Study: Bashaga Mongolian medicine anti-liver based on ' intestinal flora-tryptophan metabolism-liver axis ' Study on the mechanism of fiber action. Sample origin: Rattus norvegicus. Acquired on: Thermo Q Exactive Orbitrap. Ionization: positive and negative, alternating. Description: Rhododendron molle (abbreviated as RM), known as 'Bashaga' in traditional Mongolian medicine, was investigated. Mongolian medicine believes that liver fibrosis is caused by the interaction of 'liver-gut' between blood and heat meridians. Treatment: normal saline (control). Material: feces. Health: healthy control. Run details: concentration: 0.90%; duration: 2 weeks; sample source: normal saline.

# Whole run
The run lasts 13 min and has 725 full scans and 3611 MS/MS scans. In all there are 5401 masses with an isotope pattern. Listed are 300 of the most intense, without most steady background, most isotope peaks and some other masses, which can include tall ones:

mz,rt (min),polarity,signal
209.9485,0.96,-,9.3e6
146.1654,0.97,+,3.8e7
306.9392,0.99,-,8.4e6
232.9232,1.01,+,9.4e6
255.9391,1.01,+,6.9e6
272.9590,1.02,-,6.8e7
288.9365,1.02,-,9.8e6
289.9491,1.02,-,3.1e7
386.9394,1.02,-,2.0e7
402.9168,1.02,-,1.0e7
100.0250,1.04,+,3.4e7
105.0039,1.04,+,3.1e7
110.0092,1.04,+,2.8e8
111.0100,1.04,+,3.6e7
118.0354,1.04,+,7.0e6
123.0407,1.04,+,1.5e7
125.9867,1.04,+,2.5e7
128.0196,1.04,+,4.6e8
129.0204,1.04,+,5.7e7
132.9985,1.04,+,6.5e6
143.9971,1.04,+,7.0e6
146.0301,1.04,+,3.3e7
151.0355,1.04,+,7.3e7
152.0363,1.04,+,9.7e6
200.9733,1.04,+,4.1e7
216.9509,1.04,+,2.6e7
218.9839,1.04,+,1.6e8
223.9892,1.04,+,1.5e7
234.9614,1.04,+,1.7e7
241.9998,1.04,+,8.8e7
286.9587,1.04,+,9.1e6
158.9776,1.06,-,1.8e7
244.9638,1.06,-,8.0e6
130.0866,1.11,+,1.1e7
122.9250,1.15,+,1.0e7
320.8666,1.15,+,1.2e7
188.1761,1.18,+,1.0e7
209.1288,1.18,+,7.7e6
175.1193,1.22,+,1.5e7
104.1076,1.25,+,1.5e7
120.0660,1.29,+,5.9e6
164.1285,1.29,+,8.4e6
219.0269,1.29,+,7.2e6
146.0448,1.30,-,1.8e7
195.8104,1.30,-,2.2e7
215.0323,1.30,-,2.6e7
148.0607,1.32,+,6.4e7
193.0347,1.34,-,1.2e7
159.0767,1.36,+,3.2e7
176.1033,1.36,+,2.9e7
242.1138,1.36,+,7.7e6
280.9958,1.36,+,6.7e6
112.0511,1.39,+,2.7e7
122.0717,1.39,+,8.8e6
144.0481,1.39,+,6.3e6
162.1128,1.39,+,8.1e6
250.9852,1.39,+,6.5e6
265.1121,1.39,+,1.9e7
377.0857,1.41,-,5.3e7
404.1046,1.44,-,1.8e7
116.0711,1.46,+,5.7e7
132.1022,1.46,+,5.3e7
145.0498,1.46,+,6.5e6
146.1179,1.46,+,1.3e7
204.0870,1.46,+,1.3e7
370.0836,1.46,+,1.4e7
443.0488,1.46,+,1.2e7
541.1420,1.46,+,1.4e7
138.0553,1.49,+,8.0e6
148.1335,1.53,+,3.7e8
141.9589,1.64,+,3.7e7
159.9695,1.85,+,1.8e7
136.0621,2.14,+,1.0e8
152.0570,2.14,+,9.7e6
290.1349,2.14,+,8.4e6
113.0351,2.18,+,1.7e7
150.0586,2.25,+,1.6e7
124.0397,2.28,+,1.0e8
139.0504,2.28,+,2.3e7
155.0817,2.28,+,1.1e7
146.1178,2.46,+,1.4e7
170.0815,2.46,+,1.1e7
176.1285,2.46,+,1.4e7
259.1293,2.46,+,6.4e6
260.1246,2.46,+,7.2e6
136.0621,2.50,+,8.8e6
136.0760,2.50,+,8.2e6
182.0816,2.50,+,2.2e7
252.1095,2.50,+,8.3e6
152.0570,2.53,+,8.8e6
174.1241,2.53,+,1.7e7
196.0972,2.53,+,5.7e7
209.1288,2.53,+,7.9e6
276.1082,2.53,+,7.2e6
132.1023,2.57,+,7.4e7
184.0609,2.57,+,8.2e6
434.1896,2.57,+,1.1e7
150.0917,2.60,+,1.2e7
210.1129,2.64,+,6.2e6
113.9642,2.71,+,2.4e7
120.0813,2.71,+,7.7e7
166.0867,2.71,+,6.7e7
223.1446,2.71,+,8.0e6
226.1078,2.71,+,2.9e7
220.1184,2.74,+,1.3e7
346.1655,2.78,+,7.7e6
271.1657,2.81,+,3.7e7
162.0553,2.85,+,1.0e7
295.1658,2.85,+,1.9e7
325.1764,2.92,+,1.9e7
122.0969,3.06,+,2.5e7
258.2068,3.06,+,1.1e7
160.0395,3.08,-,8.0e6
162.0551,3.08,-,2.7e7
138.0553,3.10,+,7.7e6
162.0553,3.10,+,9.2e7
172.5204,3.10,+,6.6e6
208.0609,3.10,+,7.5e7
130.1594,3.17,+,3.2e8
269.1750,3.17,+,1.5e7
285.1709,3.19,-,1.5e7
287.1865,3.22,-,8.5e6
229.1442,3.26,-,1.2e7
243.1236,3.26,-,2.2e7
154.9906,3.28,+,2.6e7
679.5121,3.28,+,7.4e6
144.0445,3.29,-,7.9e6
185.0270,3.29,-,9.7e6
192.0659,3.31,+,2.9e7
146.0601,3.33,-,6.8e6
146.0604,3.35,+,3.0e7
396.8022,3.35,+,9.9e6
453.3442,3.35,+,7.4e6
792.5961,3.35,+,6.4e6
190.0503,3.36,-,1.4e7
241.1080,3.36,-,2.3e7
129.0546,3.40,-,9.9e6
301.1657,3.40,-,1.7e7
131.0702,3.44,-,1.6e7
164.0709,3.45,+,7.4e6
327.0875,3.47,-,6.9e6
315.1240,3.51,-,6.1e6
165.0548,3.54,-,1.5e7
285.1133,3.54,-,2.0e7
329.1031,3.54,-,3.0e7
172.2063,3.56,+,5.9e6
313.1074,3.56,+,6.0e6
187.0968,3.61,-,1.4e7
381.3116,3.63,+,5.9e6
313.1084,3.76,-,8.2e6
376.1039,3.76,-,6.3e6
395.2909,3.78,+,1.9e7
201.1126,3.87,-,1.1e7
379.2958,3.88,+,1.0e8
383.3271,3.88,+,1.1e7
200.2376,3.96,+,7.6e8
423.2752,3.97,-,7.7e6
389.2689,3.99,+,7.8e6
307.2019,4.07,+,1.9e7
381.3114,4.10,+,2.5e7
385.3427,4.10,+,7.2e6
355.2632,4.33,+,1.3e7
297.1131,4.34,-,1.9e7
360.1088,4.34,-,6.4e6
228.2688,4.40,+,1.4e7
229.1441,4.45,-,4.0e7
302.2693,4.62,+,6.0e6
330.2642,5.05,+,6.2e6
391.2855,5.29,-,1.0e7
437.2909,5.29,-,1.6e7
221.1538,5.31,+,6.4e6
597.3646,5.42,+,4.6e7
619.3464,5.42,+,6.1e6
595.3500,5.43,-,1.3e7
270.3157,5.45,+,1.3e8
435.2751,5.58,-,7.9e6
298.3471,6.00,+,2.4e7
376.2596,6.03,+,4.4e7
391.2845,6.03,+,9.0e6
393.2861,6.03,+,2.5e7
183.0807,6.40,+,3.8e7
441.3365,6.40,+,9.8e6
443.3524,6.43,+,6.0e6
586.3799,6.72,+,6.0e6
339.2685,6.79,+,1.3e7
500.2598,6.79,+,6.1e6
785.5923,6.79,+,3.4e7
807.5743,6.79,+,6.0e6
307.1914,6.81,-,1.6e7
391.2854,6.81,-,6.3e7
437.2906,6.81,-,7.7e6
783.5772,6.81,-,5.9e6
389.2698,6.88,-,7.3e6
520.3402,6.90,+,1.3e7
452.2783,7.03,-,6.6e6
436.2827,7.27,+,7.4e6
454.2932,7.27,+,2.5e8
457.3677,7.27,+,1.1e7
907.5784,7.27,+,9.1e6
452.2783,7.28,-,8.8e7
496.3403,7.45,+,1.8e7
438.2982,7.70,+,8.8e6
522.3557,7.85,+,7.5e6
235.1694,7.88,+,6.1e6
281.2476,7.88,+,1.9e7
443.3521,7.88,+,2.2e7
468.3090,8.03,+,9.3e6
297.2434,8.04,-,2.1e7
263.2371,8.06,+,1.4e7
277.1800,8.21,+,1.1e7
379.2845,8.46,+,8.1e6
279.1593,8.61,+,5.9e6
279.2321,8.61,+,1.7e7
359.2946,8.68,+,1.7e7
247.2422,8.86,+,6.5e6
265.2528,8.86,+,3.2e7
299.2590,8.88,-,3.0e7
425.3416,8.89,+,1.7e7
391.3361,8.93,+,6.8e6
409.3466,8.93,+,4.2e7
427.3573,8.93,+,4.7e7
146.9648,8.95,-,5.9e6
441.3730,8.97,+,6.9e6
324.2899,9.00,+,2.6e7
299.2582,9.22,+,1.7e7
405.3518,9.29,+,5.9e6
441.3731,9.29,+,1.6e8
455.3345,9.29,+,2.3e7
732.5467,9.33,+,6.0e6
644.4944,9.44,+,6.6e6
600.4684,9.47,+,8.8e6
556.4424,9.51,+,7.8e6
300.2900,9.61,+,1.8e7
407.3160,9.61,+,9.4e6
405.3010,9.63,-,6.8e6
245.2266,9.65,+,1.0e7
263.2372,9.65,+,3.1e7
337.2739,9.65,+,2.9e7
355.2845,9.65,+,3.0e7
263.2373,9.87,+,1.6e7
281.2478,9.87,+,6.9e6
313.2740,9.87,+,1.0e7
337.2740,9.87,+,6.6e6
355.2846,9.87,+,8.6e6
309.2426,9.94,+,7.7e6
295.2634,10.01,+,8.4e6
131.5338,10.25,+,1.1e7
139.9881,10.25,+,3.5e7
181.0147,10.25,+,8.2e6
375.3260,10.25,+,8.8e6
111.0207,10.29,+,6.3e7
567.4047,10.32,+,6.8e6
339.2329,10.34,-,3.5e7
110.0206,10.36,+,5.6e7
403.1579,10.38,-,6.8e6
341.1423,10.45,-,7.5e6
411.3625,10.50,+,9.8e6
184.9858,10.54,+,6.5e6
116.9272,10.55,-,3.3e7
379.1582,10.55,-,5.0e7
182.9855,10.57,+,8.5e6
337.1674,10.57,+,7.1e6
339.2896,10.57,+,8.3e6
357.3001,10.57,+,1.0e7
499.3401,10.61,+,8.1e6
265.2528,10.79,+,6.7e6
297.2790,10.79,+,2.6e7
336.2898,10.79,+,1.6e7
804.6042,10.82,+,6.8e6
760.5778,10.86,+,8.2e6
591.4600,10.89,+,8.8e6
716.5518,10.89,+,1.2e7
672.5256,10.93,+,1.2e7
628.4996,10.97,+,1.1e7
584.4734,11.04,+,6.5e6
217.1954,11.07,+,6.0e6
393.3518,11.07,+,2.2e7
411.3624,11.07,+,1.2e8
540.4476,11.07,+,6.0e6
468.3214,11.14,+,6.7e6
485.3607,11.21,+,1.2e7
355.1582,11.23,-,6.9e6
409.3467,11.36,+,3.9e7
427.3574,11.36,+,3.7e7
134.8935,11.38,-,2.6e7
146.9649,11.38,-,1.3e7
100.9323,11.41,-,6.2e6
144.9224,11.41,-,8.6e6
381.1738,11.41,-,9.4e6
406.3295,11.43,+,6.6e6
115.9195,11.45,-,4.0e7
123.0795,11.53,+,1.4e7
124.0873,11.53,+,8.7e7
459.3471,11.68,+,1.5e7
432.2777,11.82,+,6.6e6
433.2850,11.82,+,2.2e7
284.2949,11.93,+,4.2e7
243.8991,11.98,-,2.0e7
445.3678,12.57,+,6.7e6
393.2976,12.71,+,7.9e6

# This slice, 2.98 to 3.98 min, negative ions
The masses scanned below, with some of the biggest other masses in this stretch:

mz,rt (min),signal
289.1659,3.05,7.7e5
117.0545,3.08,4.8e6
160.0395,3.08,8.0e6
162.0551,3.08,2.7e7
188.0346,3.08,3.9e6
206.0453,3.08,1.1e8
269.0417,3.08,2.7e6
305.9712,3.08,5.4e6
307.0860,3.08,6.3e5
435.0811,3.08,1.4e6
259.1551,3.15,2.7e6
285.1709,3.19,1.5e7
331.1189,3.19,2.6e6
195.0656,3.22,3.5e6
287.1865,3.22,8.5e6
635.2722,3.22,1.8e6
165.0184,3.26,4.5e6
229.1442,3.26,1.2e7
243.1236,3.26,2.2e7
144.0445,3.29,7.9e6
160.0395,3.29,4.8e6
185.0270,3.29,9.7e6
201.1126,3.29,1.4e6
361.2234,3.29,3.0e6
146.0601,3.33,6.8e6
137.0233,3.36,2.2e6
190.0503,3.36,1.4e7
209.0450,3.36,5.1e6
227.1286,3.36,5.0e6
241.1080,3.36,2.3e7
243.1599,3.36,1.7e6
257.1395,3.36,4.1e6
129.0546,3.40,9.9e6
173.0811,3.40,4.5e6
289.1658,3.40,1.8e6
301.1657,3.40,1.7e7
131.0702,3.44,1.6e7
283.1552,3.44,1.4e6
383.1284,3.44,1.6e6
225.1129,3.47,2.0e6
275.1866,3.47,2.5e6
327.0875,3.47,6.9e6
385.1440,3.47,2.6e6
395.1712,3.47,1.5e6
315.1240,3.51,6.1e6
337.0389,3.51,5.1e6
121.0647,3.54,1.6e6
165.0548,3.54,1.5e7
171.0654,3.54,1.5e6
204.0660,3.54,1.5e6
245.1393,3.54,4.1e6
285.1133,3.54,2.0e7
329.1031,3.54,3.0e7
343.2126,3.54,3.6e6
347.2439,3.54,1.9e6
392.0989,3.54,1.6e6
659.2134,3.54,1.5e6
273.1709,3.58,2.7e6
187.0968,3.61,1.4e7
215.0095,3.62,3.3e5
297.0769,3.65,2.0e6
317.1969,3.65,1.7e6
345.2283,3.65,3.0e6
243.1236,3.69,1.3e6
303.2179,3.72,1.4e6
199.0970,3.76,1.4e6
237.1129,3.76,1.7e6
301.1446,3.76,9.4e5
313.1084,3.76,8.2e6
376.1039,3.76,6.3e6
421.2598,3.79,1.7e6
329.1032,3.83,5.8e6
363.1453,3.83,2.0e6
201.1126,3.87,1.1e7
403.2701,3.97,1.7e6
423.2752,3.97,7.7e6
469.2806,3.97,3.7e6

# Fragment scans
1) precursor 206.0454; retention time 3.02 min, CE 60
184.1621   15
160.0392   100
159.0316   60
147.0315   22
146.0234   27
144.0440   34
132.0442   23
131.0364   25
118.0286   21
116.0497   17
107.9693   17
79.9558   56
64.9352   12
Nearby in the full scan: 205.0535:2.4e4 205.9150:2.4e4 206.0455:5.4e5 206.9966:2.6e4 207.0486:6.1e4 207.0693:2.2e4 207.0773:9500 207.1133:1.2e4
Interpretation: Ion formula probably C10H8NO4-.

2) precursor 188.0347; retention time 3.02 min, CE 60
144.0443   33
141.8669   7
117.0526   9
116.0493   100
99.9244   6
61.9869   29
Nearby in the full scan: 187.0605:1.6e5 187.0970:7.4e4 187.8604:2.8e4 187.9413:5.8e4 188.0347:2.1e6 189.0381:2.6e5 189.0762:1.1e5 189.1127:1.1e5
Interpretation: Ion formula probably C10H6NO3-. This ion alone may not settle the call.

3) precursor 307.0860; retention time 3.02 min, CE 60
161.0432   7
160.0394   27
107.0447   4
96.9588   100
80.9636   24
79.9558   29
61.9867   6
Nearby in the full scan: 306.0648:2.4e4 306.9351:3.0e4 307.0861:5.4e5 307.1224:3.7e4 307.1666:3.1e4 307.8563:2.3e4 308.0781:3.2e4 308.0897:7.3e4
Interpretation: Ion formula C12H19O7S-; adduct and structure open. This scan alone may not settle the call.

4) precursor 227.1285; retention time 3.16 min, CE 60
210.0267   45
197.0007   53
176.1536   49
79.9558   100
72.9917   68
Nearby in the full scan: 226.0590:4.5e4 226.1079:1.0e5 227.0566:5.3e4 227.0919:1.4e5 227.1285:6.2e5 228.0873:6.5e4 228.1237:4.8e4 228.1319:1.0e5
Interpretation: Ion formula probably C12H19O4-. This ion alone may not settle the call. Some main peaks are unassigned, so the spectrum may be mixed.

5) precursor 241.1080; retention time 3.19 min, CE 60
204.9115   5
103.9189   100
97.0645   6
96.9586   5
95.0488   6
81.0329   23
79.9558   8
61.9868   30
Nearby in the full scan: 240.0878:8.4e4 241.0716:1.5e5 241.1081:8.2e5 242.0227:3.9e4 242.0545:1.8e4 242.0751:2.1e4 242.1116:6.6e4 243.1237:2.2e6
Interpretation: Likely inorganic or metal-containing ion.

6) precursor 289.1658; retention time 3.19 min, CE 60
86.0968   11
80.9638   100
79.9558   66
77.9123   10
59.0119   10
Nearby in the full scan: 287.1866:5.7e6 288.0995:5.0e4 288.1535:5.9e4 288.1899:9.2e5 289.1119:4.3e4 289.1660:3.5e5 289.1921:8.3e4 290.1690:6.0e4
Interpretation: Ion formula probably C14H25O6-. This scan alone may not settle the call. Some main peaks are unassigned, so the spectrum may be mixed.

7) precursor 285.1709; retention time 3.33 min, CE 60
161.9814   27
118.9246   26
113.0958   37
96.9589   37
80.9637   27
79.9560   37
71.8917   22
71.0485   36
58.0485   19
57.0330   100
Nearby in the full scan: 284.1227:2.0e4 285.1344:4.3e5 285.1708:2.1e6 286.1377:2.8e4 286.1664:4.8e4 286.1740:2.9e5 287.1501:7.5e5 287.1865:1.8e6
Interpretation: Ion formula probably C15H25O5-. Some main peaks are unassigned, so the spectrum may be mixed.

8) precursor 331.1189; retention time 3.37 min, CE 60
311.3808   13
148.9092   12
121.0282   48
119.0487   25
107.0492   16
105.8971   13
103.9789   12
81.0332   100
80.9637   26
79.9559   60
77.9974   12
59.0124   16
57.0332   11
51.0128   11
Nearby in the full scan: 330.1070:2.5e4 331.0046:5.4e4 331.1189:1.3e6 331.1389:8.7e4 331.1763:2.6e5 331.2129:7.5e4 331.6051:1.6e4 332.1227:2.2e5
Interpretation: Ion formula probably C18H19O6-. This ion alone may not settle the call. Some main peaks are unassigned, so the spectrum may be mixed.

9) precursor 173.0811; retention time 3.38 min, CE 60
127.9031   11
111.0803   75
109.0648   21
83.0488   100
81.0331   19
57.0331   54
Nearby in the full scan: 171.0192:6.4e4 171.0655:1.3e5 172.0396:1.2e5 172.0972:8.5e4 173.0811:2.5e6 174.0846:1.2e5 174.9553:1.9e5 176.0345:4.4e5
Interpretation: Ion C8H13O4-, likely [M-H]- of C8H14O4; structure open.

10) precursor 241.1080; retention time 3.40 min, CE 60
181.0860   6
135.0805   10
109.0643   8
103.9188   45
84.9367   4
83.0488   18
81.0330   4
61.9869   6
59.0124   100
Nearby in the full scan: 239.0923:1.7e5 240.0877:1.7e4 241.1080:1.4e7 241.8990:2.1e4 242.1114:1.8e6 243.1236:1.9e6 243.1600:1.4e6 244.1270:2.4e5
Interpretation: Likely inorganic or metal-containing ion. This scan alone may not settle the call.

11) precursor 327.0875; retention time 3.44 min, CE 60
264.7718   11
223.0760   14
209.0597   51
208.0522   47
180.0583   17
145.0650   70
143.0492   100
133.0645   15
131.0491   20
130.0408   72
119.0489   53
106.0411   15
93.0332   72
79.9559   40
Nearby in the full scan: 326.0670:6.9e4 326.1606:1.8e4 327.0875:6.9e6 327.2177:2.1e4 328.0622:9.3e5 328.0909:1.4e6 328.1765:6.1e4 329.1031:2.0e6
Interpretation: Ion C18H15O6-, likely [M-H]- of C18H16O6; structure open.

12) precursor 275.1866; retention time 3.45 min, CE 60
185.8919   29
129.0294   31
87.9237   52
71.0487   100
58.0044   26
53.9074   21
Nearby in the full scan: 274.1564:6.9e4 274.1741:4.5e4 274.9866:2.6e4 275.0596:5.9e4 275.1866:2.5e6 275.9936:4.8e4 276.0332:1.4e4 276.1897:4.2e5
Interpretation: Ion formula probably C14H27O5-. This scan alone may not settle the call. Some main peaks are unassigned, so the spectrum may be mixed.

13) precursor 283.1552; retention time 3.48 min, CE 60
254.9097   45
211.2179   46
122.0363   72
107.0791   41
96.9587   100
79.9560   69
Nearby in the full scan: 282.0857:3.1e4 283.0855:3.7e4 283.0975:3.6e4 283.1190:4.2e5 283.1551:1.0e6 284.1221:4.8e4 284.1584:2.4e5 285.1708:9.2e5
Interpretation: Ion formula probably C15H23O5-. Some main peaks are unassigned, so the spectrum may be mixed.

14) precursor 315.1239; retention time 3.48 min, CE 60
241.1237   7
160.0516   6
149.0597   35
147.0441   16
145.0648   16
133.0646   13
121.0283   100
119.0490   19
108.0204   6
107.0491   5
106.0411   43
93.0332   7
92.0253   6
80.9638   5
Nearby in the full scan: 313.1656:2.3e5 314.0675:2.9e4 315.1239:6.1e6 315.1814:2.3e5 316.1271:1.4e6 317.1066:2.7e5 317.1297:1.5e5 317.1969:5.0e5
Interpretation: Ion formula probably C18H19O5-.

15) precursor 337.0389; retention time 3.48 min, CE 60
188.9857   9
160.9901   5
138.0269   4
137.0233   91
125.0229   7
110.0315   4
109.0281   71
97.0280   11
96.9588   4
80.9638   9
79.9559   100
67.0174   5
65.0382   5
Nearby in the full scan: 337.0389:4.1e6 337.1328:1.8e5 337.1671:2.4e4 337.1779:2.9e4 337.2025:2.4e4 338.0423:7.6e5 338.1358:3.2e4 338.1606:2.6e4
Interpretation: Ion C15H13O7S-, likely [M-H]- of C15H14O7S; structure open.

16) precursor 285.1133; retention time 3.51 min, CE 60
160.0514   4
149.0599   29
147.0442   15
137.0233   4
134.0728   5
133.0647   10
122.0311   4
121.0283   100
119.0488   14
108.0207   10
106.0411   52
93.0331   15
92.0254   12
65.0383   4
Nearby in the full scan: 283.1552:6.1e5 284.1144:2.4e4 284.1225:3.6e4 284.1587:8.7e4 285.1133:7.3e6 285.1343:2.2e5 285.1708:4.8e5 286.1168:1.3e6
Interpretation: Ion formula probably C17H17O4-.

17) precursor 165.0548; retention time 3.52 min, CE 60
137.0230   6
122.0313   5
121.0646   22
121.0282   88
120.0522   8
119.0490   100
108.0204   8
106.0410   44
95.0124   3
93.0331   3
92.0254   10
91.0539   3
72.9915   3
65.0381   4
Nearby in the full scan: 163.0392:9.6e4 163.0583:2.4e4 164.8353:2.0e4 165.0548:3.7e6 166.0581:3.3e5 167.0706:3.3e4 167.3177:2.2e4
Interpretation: Ion formula C9H9O3-; adduct and structure open.

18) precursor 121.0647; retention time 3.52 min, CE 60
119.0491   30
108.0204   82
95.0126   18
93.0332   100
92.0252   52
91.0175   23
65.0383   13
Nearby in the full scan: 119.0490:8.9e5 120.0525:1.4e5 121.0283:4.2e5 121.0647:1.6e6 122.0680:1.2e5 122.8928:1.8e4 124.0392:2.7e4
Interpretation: Neutral losses: C2H4 to 93.0332. Formula: undetermined. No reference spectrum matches.

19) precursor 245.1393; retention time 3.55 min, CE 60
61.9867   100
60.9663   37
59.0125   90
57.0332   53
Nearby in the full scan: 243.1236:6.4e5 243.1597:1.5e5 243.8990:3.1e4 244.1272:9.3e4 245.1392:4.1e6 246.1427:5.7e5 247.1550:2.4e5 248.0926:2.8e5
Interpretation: Ion formula probably C12H21O5-.

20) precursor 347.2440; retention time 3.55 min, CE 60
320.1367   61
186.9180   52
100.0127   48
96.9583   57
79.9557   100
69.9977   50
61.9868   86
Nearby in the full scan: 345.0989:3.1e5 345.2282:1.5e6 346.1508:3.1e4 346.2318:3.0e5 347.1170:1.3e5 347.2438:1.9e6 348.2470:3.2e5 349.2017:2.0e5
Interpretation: Ion formula probably C18H35O6-. Some main peaks are unassigned, so the spectrum may be mixed.

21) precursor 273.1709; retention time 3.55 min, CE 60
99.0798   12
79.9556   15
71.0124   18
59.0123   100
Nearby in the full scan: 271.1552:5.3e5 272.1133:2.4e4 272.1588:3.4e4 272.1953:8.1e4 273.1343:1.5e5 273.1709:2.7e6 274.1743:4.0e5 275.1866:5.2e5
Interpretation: Ion formula probably C14H25O5-. This scan alone may not settle the call. Some main peaks are unassigned, so the spectrum may be mixed.

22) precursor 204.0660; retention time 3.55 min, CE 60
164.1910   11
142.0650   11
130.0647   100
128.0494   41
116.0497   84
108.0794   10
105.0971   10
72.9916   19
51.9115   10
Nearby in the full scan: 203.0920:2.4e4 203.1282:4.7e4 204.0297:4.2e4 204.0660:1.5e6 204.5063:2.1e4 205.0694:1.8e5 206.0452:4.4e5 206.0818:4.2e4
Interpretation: Ion C11H10NO3-, likely [M-H]- of C11H11NO3; structure open.

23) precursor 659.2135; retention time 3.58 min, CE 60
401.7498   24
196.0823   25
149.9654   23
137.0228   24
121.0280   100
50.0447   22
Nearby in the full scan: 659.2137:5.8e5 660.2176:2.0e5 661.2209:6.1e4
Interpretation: Ion formula probably C36H35O12-. This scan alone may not settle the call. Some main peaks are unassigned, so the spectrum may be mixed.

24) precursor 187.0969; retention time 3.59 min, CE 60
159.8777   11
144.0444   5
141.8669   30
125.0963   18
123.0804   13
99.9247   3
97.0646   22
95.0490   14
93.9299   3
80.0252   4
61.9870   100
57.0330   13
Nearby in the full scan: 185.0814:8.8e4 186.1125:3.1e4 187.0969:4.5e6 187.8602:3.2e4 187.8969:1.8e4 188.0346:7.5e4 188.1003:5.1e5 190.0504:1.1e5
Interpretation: Ion formula probably C9H15O4-. Some main peaks are unassigned, so the spectrum may be mixed.

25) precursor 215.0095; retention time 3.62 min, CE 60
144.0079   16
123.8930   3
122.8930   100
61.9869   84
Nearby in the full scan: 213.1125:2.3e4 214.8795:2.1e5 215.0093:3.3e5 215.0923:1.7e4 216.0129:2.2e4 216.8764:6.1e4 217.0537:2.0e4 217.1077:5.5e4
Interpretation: Likely inorganic or metal-containing ion.

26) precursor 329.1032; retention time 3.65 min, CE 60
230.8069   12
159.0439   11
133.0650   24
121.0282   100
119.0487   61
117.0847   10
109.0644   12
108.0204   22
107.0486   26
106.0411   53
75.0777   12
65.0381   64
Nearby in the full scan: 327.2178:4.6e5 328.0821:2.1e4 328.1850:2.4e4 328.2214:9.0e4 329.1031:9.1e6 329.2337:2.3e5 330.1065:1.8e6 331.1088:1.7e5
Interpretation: Ion formula probably C18H17O6-.

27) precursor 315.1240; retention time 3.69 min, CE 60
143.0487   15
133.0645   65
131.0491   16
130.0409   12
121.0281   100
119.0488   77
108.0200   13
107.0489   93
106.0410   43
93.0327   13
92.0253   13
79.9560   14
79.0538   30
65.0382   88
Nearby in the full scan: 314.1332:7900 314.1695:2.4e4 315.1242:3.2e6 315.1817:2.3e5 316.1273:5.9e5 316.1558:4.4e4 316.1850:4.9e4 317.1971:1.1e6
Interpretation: Ion formula C18H19O5-; adduct and structure open.

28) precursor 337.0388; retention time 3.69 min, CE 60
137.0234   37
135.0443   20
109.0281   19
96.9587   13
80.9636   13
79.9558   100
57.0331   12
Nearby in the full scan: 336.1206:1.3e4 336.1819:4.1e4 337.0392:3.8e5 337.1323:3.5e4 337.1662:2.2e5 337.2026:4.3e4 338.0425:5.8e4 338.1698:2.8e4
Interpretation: Ion C15H13O7S-, likely [M-H]- of C15H14O7S; structure open. Some main peaks are unassigned, so the spectrum may be mixed.

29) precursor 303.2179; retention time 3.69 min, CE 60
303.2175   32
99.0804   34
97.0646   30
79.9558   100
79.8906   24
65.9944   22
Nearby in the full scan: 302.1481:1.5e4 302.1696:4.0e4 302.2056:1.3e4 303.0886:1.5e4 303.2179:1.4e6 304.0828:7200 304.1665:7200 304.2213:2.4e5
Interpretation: Ion formula probably C16H31O5-. Some main peaks are unassigned, so the spectrum may be mixed.

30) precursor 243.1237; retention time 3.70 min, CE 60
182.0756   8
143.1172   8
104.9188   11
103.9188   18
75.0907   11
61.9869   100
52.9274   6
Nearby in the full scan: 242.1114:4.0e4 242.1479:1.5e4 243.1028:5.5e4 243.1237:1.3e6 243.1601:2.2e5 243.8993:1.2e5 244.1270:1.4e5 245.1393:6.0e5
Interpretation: Likely inorganic or metal-containing ion.

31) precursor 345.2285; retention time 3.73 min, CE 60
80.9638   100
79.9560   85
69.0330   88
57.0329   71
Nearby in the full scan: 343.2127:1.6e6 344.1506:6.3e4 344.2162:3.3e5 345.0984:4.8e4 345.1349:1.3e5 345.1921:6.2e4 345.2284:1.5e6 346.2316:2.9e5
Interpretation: Ion formula probably C18H33O6-. Some main peaks are unassigned, so the spectrum may be mixed.

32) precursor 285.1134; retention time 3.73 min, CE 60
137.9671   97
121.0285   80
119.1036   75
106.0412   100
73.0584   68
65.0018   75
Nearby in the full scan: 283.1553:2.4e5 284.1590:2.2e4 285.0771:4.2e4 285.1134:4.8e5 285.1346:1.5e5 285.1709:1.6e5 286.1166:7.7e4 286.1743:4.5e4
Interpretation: Ion formula probably C17H17O4-.

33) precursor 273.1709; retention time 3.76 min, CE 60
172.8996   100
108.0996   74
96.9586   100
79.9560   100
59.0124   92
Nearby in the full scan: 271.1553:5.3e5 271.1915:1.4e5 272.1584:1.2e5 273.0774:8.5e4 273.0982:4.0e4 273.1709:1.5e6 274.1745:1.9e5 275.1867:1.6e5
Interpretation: Ion formula probably C14H25O5-. Some main peaks are unassigned, so the spectrum may be mixed.

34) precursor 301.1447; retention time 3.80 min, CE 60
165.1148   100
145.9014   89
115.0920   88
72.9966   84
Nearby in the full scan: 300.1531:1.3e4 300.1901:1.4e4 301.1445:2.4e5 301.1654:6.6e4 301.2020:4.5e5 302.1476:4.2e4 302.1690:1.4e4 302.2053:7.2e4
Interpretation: Ion formula probably C18H21O4-. Some main peaks are unassigned, so the spectrum may be mixed. The spectrum may be mixed.

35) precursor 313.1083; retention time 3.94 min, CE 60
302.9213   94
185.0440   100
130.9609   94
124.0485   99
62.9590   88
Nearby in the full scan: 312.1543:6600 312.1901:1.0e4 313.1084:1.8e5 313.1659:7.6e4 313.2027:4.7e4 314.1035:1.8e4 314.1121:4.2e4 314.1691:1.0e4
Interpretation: Ion formula probably C18H17O5-. Some main peaks are unassigned, so the spectrum may be mixed.

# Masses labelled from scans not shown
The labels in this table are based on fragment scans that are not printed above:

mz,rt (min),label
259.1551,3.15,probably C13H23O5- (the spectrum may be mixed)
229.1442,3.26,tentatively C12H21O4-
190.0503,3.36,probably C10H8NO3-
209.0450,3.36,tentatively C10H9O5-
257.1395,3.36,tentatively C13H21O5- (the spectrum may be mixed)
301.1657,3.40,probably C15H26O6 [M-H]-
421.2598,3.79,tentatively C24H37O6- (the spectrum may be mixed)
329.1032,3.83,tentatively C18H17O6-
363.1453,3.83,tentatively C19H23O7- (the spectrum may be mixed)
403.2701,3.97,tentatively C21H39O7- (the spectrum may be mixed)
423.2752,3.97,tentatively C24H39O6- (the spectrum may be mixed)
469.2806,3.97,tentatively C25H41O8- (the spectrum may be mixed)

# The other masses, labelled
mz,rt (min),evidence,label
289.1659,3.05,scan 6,tentatively C14H25O6- (the spectrum may be mixed)
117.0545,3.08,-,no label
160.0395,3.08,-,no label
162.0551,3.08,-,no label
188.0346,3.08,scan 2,tentatively C10H6NO3-
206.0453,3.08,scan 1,"tentatively C10H8NO4-, which with 269.0417 and 435.0811 fits [M-H]- of C10H9NO4"
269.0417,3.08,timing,probably [M+NO3]- of the molecule that gives 206.0453 (tentatively C10H9NO4)
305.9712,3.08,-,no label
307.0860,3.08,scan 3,probably C12H19O7S-
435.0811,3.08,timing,probably [2M+Na-2H]- of the molecule that gives 206.0453 (tentatively C10H9NO4)
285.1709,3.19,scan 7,tentatively C15H25O5- (the spectrum may be mixed)
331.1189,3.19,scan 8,tentatively C18H19O6- (the spectrum may be mixed)
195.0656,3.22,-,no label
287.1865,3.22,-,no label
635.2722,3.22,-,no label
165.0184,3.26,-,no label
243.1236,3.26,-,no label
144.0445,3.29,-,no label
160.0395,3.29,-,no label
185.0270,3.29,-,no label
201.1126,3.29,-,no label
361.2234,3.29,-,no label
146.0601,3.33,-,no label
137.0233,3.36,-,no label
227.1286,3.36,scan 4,tentatively C12H19O4- (the spectrum may be mixed)
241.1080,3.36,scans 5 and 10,probably an inorganic or metal-containing ion
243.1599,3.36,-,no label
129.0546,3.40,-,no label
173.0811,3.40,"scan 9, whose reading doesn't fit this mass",no label
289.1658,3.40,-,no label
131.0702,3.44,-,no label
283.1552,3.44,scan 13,tentatively C15H23O5- (the spectrum may be mixed)
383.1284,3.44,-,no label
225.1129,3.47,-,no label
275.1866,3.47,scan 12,tentatively C14H27O5- (the spectrum may be mixed)
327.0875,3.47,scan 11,probably C18H16O6 [M-H]-
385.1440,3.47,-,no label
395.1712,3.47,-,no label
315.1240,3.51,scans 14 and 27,tentatively C18H19O5-
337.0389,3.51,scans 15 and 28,probably C15H14O7S [M-H]-
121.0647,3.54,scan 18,no label
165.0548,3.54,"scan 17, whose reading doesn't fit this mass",no label
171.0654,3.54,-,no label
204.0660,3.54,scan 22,probably C11H11NO3 [M-H]-
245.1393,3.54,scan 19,tentatively C12H21O5-
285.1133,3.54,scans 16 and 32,tentatively C17H17O4-
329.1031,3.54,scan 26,"tentatively C18H17O6-, which with 392.0989 and 659.2134 fits [M-H]- of C18H18O6"
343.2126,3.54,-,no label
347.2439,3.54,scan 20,tentatively C18H35O6- (the spectrum may be mixed)
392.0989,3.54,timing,probably [M+NO3]- of the molecule that gives 329.1031 (tentatively C18H18O6)
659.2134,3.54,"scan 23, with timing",probably [2M-H]- of the molecule that gives 329.1031 (tentatively C18H18O6)
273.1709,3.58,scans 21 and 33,tentatively C14H25O5- (the spectrum may be mixed)
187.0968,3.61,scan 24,tentatively C9H15O4- (the spectrum may be mixed)
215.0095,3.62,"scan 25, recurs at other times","probably an inorganic or metal-containing ion (perhaps background, or a peak's tail)"
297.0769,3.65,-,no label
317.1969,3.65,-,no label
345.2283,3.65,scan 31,tentatively C18H33O6- (the spectrum may be mixed)
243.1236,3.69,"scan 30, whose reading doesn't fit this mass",no label
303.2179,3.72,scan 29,tentatively C16H31O5- (the spectrum may be mixed)
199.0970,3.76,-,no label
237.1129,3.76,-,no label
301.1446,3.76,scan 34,tentatively C18H21O4- (the spectrum may be mixed)
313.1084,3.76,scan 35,tentatively C18H17O5- (the spectrum may be mixed)
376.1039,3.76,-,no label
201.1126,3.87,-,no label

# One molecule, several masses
- At 3.08 min, 3 masses probably come from one molecule, C10H9NO4: 206.0453 [M-H]-, 269.0417 [M+NO3]- and 435.0811 [2M+Na-2H]-.
- At 3.54 min, 3 masses probably come from one molecule, C18H18O6: 329.1031 [M-H]-, 392.0989 [M+NO3]- and 659.2134 [2M-H]-.